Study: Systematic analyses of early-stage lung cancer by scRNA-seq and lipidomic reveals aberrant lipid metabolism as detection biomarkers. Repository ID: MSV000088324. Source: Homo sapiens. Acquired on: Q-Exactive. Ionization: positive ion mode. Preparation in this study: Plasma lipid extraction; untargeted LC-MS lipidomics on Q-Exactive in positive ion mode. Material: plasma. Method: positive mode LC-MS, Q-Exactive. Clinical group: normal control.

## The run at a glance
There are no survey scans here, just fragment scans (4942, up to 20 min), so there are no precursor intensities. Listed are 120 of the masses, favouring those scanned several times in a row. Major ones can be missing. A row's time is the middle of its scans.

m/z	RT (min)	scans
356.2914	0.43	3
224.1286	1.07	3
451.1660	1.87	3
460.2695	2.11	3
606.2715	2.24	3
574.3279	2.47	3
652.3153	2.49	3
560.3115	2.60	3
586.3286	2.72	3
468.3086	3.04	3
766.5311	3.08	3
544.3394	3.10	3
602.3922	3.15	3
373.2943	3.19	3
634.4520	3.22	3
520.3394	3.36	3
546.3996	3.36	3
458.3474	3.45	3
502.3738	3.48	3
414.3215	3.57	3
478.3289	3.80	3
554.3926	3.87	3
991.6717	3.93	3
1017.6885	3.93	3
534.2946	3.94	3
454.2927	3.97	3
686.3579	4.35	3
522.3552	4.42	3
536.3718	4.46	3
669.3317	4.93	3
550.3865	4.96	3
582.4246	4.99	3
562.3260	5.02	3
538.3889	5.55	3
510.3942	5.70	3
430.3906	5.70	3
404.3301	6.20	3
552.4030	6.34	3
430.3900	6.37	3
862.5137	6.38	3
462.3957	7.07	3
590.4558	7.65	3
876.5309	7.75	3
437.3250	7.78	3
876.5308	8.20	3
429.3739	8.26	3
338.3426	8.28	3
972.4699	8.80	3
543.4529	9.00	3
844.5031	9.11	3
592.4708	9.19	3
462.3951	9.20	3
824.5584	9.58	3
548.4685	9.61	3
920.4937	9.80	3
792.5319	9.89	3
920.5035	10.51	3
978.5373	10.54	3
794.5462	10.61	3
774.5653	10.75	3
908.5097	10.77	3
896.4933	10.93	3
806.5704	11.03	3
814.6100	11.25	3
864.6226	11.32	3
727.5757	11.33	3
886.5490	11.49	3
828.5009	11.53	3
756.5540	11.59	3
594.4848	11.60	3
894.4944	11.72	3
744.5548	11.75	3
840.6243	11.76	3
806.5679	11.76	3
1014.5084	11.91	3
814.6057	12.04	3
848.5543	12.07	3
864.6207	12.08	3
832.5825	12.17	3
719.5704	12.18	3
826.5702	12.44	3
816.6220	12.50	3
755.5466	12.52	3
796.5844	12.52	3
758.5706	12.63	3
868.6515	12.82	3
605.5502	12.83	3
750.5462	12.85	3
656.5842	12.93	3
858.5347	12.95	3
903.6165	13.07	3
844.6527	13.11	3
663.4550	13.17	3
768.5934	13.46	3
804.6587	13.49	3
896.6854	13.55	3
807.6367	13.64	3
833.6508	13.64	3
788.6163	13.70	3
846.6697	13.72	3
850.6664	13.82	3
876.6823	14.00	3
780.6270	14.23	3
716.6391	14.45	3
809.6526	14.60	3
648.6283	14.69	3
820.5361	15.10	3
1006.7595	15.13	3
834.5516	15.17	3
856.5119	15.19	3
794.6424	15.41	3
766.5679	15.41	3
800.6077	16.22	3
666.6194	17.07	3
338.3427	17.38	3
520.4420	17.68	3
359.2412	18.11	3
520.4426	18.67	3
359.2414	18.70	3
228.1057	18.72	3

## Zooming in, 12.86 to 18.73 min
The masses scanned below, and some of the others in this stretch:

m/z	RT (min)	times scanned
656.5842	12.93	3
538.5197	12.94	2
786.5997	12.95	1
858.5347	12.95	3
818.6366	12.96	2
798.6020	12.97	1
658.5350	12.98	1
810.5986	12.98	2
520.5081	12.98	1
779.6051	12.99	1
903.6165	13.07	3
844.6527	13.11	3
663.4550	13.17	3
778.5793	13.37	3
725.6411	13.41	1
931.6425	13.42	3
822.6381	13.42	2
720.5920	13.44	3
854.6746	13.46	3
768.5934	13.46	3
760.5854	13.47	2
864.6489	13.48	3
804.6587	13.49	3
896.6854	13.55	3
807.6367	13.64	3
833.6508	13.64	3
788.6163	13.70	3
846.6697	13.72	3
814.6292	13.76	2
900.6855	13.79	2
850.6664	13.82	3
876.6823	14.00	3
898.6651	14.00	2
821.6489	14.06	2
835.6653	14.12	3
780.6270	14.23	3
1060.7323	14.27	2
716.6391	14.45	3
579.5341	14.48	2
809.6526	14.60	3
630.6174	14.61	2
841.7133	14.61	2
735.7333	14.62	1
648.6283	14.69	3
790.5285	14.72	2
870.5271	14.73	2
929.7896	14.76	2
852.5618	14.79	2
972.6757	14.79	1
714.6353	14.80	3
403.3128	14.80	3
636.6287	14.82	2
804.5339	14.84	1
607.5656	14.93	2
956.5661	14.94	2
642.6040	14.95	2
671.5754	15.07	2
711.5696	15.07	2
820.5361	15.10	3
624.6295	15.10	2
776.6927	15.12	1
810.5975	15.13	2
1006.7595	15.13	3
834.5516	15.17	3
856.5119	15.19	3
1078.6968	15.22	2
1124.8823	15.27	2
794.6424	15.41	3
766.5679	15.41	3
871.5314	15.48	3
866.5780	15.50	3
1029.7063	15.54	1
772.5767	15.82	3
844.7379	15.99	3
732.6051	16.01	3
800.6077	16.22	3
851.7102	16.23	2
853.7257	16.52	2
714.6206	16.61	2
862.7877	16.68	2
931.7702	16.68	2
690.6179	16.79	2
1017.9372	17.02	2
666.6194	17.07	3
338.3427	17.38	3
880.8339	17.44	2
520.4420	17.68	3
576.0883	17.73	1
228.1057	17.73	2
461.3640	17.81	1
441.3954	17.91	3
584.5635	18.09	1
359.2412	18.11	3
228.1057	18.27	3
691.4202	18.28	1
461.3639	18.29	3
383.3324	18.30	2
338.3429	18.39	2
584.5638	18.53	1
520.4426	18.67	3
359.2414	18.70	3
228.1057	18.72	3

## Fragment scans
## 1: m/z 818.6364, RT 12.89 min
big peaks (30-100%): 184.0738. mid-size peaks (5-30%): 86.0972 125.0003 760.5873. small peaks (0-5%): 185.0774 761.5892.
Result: Composition C47H90NNaO6P+; not identified further. Another ion of the same compound would help confirm this. Confidence 0.92.
Annotated peaks: 86.0972: C5H12N+

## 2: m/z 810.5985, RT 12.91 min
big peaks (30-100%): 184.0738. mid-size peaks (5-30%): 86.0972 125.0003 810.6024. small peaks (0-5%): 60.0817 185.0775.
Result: Fragments are those of a phosphatidylcholine. Mass fits PC 38:4, C46H84NO8P, as [M+H]+. Sum composition; the individual chains are not resolved.
Annotated peaks: 810.6024: precursor | 125.0003: C2H6O4P+ | 86.0972: C5H12N+

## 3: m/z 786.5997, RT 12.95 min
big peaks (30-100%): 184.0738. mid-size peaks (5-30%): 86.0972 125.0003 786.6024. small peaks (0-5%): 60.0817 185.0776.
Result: Lipid: PC 36:2 (C44H84NO8P, [M+H]+).
Annotated peaks: 786.6024: precursor | 125.0003: C2H6O4P+ | 86.0972: C5H12N+

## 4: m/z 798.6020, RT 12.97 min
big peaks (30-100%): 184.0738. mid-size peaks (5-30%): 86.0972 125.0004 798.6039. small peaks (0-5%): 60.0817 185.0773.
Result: Composition C45H85NO8P+; not identified further. Confidence 1.00.
Annotated peaks: 798.6039: precursor | 125.0004: C2H6O4P+ | 86.0972: C5H12N+

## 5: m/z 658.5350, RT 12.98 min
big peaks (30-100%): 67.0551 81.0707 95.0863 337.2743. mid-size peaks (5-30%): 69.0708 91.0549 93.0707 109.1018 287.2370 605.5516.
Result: Likely formula C41H68O5 ([M+NH4]+, ion C41H72NO5+). Confidence 1.00.
Annotated peaks: 337.2743: C21H37O3+ | 287.2370: C20H31O+ | 109.1018: C8H13+ | 95.0863: C7H11+ | 93.0707: C7H9+ | 91.0549: C7H7+ | 81.0707: C6H9+ | 69.0708: C5H9+ | 67.0551: C5H7+

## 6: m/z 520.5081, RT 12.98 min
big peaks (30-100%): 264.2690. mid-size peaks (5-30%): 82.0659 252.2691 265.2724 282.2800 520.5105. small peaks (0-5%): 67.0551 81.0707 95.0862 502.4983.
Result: Composition C34H66NO2+; not identified further. Confidence 1.00.
Annotated peaks: 520.5105: precursor | 502.4983: C34H64NO+ (loss of H2O) | 282.2800: C18H36NO+ | 264.2690: C18H34N+ | 252.2691: C17H34N+ | 82.0659: C5H8N+ | 81.0707: C6H9+

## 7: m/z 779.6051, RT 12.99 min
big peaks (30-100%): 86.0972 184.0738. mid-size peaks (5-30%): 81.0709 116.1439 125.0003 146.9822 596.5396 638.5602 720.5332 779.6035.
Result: Composition C43H85N2NaO6P+; not identified further. Confidence 0.94. Likely class: Sphingolipids.
Annotated peaks: 779.6035: precursor | 720.5332: C40H76NNaO6P+ (loss of C3H9N) | 116.1439: C7H18N+ | 86.0972: C5H12N+ | 81.0709: C6H9+

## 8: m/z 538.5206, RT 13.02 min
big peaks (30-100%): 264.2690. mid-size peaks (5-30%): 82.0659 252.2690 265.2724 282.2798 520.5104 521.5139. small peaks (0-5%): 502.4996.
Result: [M+H]+ of Cer 18:1;O2/16:0, C34H67NO3 (rule-based lipid annotation).
Annotated peaks: 520.5104: C34H66NO2+ (loss of H2O) | 282.2798: C18H36NO+ | 264.2690: C18H34N+ | 252.2690: C17H34N+ | 82.0659: C5H8N+

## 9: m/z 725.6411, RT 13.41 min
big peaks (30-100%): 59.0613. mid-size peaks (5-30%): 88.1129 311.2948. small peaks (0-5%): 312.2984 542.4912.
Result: By mass alone: 88.1129 C5H14N+, 59.0613 C2H7N2+. Formula candidates: C43H85N2O6+, score 0.19. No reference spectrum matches.

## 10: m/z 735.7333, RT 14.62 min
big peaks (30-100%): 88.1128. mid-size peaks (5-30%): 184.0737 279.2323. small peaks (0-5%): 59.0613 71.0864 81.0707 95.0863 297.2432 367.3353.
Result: By mass alone: 88.1128 C5H14N+. Formula candidates: C47H95N2O3+, score 0.13. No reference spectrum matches.

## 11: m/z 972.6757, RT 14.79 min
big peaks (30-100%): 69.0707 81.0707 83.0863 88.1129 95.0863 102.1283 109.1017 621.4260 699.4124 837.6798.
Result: By mass alone: 109.1017 C8H13+, 102.1283 C6H16N+, 95.0863 C7H11+, 88.1129 C5H14N+, 83.0863 C6H11+, 81.0707 C6H9+, 69.0707 C5H9+. Formula: undetermined. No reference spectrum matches.

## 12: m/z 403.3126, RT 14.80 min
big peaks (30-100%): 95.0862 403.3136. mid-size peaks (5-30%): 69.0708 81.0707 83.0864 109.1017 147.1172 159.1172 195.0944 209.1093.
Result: By mass alone: 109.1017 C8H13+, 95.0862 C7H11+, 83.0864 C6H11+, 81.0707 C6H9+, 69.0708 C5H9+. Formula candidates: C28H39N2+, score 0.14. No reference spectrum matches.

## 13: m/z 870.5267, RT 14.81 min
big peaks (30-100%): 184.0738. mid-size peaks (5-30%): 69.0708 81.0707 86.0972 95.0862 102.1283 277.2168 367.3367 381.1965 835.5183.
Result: By mass alone: 102.1283 C6H16N+, 95.0862 C7H11+, 86.0972 C5H12N+, 81.0707 C6H9+, 69.0708 C5H9+. Formula: undetermined. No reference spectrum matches.

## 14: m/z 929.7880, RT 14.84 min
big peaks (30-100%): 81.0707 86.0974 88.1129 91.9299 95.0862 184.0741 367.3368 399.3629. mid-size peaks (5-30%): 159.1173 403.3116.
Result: By mass alone: 95.0862 C7H11+, 88.1129 C5H14N+, 86.0974 C5H12N+, 81.0707 C6H9+. Formula: undetermined. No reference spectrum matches.

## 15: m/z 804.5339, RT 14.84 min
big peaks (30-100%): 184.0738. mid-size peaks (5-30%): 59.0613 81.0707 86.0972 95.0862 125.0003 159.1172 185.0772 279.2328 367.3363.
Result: Best ion formula, uncertain: C42H79NO11P+. This scan alone may not settle the call. Confidence 0.69.
Annotated peaks: 367.3363: C27H43+ | 279.2328: C18H31O2+ | 159.1172: C12H15+ | 125.0003: C2H6O4P+ | 95.0862: C7H11+ | 86.0972: C5H12N+ | 81.0707: C6H9+
Structure candidates for C42H78NO11P [M+H]+, most likely first: 9% CCCCC=CCCCCCCCC(=O)OC(COC(=O)CCCCCCC1C(O)CC(O)C1C=CC(O)CCCCC)COP(=O)([O-])OCC[N+](C)(C)C | 7% CCCCC=CCCCCCCCC(=O)OCC(COP(=O)([O-])OCC[N+](C)(C)C)OC(=O)CCCCCCC1C(O)CC(O)C1C=CC(O)CCCCC | 84% other

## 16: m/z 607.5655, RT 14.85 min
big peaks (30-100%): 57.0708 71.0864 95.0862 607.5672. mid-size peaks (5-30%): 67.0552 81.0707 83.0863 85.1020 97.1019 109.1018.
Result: Likely formula C39H76O5 ([M+H-H2O]+, ion C39H75O4+). Confidence 0.88.
Annotated peaks: 607.5672: precursor | 109.1018: C8H13+ | 97.1019: C7H13+ | 95.0862: C7H11+ | 85.1020: C6H13+ | 83.0863: C6H11+ | 81.0707: C6H9+ | 71.0864: C5H11+ | 67.0552: C5H7+ | 57.0708: C4H9+

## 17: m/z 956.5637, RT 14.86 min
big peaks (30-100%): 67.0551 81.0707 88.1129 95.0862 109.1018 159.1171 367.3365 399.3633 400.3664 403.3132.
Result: By mass alone: 109.1018 C8H13+, 95.0862 C7H11+, 88.1129 C5H14N+, 81.0707 C6H9+, 67.0551 C5H7+. Formula: undetermined. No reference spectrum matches.

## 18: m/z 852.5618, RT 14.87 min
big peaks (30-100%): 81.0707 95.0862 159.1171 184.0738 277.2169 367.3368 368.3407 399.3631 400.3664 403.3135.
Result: By mass alone: 95.0862 C7H11+, 81.0707 C6H9+. Formula: undetermined. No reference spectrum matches.

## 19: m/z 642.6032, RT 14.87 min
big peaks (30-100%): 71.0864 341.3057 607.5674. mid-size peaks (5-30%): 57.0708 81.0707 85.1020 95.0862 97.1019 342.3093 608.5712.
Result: Appears at about the same time as scan 16, and together they fit one molecule, C39H76O5, as [M+H-H2O]+ there and [M+NH4]+ here. Fragments are those of a diacylglycerol. Mass fits DG 18:0_18:0, C39H76O5, as [M+NH4]+.
Annotated peaks: 607.5674: C39H75O4+ (loss of H2O + NH3) | 341.3057: C21H41O3+ | 97.1019: C7H13+ | 95.0862: C7H11+ | 85.1020: C6H13+ | 81.0707: C6H9+ | 71.0864: C5H11+ | 57.0708: C4H9+

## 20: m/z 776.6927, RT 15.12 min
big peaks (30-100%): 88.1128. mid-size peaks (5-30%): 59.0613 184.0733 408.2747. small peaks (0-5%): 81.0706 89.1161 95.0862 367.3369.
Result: By mass alone: 88.1128 C5H14N+, 59.0613 C2H7N2+. Formula: undetermined. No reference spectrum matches.

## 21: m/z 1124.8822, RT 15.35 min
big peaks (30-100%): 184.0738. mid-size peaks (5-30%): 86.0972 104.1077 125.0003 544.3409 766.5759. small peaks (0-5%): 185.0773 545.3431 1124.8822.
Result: By mass alone: 104.1077 C5H14NO+, 86.0972 C5H12N+. Formula: undetermined. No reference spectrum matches.

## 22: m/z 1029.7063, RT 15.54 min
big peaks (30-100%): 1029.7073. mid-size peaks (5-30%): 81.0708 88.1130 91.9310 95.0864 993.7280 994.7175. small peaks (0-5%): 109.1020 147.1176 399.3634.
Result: By mass alone: 147.1176 C11H15+, 109.1020 C8H13+, 95.0864 C7H11+, 88.1130 C5H14N+, 81.0708 C6H9+. Formula: undetermined. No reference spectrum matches.

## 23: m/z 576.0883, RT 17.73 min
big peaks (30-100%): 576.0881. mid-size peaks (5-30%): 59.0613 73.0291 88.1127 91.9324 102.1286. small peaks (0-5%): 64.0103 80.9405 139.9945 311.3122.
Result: By mass alone: 102.1286 C6H16N+, 88.1127 C5H14N+, 73.0291 C3H5O2+, 59.0613 C2H7N2+. Formula: undetermined. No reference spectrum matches.

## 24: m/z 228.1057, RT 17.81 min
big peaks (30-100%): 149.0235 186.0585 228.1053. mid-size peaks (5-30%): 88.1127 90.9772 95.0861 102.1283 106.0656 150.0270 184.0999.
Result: Best ion formula, uncertain: C11H18NO2S+. The call may need more than this one scan.

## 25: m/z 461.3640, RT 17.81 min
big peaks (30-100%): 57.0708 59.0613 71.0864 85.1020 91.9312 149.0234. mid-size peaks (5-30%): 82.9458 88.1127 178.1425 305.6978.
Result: Tentatively CC(C)CCCCCCCCOC(=O)c1ccccc1C(=O)OCCCCCCCC(C)C or a related isomer (C29H48O4, [M+H]+). Confidence 0.51.
Annotated peaks: 149.0234: C8H5O3+ | 85.1020: C6H13+ | 71.0864: C5H11+ | 57.0708: C4H9+
Structure candidates for C29H48O4 [M+H]+, most likely first: 8% CC(C)CCCCCCCCOC(=O)c1ccccc1C(=O)OCCCCCCCC(C)C | 8% 1-O-decyl 2-O-undecyl benzene-1,2-dicarboxylate, CCCCCCCCCCCOC(=O)c1ccccc1C(=O)OCCCCCCCCCC | 5% CC(C)CCCCCCCCCCOC(=O)c1ccccc1C(=O)OCCCCCC(C)C | 4% 1-O-decyl 2-O-(9-methyldecyl) benzene-1,2-dicarboxylate, CCCCCCCCCCOC(=O)c1ccccc1C(=O)OCCCCCCCCC(C)C | 3% 2-O-(8-methylnonyl) 1-O-undecyl benzene-1,2-dicarboxylate, CCCCCCCCCCCOC(=O)c1ccccc1C(=O)OCCCCCCCC(C)C | 72% other

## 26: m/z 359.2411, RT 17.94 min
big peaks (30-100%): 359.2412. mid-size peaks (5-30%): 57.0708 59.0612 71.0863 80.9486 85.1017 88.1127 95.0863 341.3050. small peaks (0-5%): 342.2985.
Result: Composition C17H36NaO6+; not identified further. Another ion of the same compound would help confirm this.

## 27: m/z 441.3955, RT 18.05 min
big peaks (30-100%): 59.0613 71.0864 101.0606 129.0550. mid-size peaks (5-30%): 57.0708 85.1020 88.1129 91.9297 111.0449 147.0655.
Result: Likely formula C27H52O4 ([M+H]+, ion C27H53O4+). Confidence 0.90.
Annotated peaks: 147.0655: C6H11O4+ | 129.0550: C6H9O3+ | 111.0449: C6H7O2+ | 101.0606: C5H9O2+ | 85.1020: C6H13+ | 71.0864: C5H11+ | 57.0708: C4H9+
Structure candidates for C27H52O4 [M+H]+, most likely first: 14% CCCCCCCCCCCCCOC(=O)CCCCC(=O)OCCCCCCCC (in silico) | 86% other

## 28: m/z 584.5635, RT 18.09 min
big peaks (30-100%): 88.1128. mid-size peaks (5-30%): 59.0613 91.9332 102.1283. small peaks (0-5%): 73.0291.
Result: By mass alone: 102.1283 C6H16N+, 88.1128 C5H14N+, 59.0613 C2H7N2+. Formula candidates: C36H74NO4+, score 0.38. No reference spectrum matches.

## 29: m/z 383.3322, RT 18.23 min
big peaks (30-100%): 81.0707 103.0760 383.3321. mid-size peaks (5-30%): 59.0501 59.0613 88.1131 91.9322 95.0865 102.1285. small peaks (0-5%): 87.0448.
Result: Best ion formula, uncertain: C27H43O+. The call may need more than this one scan.

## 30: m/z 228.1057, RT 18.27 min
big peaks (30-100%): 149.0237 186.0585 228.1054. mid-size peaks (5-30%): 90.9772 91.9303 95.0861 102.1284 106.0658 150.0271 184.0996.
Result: Best ion formula, uncertain: C11H18NO2S+. The call may need more than this one scan.

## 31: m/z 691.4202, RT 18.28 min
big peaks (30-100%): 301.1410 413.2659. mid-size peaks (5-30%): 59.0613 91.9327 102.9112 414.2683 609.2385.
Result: Best ion formula, uncertain: C40H60NaO8+. This scan alone may not settle the call. Confidence 0.69.
Annotated peaks: 413.2659: C24H38NaO4+ | 301.1410: C16H22NaO4+
Structure candidates for C40H60O8 [M+Na]+, most likely first: 12% CCC(C)C(=O)c1c(O)c(CC=C(C)C)c(O)c(C(CCCCC(C)C)c2c(O)c(CC=C(C)C)c(O)c(C(O)C(C)CC)c2O)c1O (in silico) | 88% other

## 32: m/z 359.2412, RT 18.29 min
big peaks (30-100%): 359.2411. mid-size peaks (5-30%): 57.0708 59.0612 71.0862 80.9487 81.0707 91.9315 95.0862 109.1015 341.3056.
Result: Composition C17H36NaO6+; not identified further. Another ion of the same compound would help confirm this.

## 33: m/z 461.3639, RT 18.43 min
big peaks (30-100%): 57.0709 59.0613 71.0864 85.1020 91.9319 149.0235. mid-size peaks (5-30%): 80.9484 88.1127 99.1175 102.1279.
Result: Tentatively CC(C)CCCCCCCCOC(=O)c1ccccc1C(=O)OCCCCCCCC(C)C or a related isomer (C29H48O4, [M+H]+). Confidence 0.51.
Annotated peaks: 149.0235: C8H5O3+ | 99.1175: C7H15+ | 85.1020: C6H13+ | 71.0864: C5H11+ | 57.0709: C4H9+
Structure candidates for C29H48O4 [M+H]+, most likely first: 8% CC(C)CCCCCCCCOC(=O)c1ccccc1C(=O)OCCCCCCCC(C)C | 8% 1-O-decyl 2-O-undecyl benzene-1,2-dicarboxylate, CCCCCCCCCCCOC(=O)c1ccccc1C(=O)OCCCCCCCCCC | 5% CC(C)CCCCCCCCCCOC(=O)c1ccccc1C(=O)OCCCCCC(C)C | 4% 1-O-decyl 2-O-(9-methyldecyl) benzene-1,2-dicarboxylate, CCCCCCCCCCOC(=O)c1ccccc1C(=O)OCCCCCCCCC(C)C | 3% 2-O-(8-methylnonyl) 1-O-undecyl benzene-1,2-dicarboxylate, CCCCCCCCCCCOC(=O)c1ccccc1C(=O)OCCCCCCCC(C)C | 72% other

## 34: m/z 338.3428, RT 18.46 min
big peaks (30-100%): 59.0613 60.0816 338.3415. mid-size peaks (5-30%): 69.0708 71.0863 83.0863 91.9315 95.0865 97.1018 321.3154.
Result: Likely formula C22H43NO ([M+H]+, ion C22H44NO+). Confidence 0.80.
Annotated peaks: 338.3415: precursor | 321.3154: C22H41O+ (loss of NH3) | 97.1018: C7H13+ | 95.0865: C7H11+ | 83.0863: C6H11+ | 71.0863: C5H11+ | 69.0708: C5H9+ | 60.0816: C3H10N+

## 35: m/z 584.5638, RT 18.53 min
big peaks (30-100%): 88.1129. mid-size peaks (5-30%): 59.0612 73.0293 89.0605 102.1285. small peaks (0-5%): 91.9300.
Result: By mass alone: 102.1285 C6H16N+, 89.0605 C4H9O2+, 88.1129 C5H14N+, 73.0293 C3H5O2+, 59.0612 C2H7N2+. Formula candidates: C36H74NO4+, score 0.43. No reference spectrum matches.

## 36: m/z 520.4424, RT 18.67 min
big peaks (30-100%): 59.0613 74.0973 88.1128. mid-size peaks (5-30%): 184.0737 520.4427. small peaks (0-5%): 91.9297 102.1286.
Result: By mass alone: 88.1128 C5H14N+, 74.0973 C4H12N+, 59.0613 C2H7N2+. Formula: undetermined. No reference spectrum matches.

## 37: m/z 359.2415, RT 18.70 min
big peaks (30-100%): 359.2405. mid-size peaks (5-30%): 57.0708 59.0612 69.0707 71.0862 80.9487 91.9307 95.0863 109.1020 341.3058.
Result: Composition C17H36NaO6+; not identified further. Another ion of the same compound would help confirm this.

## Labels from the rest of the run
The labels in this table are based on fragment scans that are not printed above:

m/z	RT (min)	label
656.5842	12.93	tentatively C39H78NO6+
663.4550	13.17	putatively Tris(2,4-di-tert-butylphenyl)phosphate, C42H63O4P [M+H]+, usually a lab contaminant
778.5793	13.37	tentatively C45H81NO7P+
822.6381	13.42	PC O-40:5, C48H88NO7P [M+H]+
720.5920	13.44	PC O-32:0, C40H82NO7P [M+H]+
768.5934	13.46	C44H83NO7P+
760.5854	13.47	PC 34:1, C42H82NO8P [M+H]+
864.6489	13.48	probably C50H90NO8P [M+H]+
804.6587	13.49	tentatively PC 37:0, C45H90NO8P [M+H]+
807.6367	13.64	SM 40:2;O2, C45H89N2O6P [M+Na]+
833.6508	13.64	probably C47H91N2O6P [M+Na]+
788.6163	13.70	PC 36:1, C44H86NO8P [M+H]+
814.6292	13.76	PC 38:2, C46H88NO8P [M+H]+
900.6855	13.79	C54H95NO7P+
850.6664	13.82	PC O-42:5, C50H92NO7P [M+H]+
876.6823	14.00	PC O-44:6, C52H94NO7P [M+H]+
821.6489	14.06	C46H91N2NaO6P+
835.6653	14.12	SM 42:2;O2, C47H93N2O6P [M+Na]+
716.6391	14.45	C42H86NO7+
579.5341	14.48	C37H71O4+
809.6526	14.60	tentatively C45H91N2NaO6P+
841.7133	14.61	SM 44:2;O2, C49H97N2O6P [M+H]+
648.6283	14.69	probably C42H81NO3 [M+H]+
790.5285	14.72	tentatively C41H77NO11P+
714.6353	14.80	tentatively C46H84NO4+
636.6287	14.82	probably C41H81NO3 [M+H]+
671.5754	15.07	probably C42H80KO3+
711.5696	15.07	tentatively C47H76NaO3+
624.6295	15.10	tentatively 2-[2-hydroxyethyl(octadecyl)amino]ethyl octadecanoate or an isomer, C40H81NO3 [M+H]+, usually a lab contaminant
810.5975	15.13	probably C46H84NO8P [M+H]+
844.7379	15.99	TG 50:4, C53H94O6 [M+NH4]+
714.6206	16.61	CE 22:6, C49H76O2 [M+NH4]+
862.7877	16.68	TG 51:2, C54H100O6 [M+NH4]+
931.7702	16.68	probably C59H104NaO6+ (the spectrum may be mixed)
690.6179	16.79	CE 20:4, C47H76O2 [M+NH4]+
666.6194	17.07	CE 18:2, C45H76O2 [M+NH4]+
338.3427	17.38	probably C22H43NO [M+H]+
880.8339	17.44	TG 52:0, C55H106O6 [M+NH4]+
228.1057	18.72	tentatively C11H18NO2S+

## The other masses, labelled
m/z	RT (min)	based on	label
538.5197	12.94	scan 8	Cer 18:1;O2/16:0, C34H67NO3 [M+H]+
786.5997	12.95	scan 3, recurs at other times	PC 36:2, C44H84NO8P [M+H]+ (perhaps background, or a peak's tail)
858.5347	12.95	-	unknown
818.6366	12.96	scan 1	probably C47H90NNaO6P+
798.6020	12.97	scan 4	C45H85NO8P+
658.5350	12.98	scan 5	probably C41H68O5 [M+NH4]+
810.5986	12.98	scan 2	PC 38:4, C46H84NO8P [M+H]+
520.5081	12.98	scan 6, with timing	probably [M+H-H2O]+ of the molecule that gives 538.5197 (Cer 18:1;O2/16:0)
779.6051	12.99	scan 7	C43H85N2NaO6P+
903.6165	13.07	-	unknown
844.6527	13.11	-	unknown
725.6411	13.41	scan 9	unknown
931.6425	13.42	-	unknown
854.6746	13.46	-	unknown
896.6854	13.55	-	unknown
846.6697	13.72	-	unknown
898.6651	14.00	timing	probably [M+Na]+ of the molecule that gives 876.6823 (PC O-44:6)
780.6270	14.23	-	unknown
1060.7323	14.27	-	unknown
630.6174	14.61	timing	probably [M+H-H2O]+ of the molecule that gives 648.6283 (C42H81NO3)
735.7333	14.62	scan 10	unknown
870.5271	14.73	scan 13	unknown
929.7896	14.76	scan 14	unknown
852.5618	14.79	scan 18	unknown
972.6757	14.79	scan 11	unknown
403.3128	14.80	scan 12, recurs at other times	unknown (perhaps background, or a peak's tail)
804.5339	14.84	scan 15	tentatively C42H79NO11P+
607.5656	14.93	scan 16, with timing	probably [M+H-H2O]+ of the molecule that gives 642.6040 (DG 18:0_18:0)
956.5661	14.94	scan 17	unknown
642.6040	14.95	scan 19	DG 18:0_18:0, C39H76O5 [M+NH4]+
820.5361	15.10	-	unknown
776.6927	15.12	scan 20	unknown
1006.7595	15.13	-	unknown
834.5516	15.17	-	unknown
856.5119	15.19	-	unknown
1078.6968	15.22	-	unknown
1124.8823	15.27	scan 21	unknown
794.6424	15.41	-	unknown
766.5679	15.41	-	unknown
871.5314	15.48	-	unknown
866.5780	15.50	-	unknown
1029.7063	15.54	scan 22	unknown
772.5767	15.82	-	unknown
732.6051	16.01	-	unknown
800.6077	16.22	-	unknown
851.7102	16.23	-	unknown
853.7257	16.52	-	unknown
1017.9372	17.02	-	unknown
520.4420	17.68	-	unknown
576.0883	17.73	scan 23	unknown
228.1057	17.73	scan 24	tentatively C11H18NO2S+
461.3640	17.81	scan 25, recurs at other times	tentatively CC(C)CCCCCCCCOC(=O)c1ccccc1C(=O)OCCCCCCCC(C)C or an isomer, C29H48O4 [M+H]+, usually a lab contaminant (perhaps background, or a peak's tail)
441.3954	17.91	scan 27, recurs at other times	probably C27H52O4 [M+H]+ (perhaps background, or a peak's tail)
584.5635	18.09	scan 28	unknown
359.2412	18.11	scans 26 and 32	probably C17H36NaO6+
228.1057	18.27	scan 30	tentatively C11H18NO2S+
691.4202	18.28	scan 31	tentatively C40H60NaO8+
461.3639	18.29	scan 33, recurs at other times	tentatively CC(C)CCCCCCCCOC(=O)c1ccccc1C(=O)OCCCCCCCC(C)C or an isomer, C29H48O4 [M+H]+, usually a lab contaminant (perhaps background, or a peak's tail)
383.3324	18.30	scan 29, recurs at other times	tentatively C27H43O+ (perhaps background, or a peak's tail)
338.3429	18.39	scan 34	probably C22H43NO [M+H]+
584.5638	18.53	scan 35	unknown
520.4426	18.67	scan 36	unknown
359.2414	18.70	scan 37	probably C17H36NaO6+

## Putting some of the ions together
- At 12.94 min, 2 masses probably come from one molecule, Cer 18:1;O2/16:0 (C34H67NO3): 538.5197 [M+H]+ and 520.5081 [M+H-H2O]+.
- At 14.00 min, 2 masses probably come from one molecule, PC O-44:6 (C52H94NO7P): 876.6823 [M+H]+ and 898.6651 [M+Na]+.
- At 14.69 min, 2 masses probably come from one molecule, C42H81NO3: 648.6283 [M+H]+ and 630.6174 [M+H-H2O]+.
- At 14.95 min, 2 masses probably come from one molecule, DG 18:0_18:0 (C39H76O5): 642.6040 [M+NH4]+ and 607.5656 [M+H-H2O]+.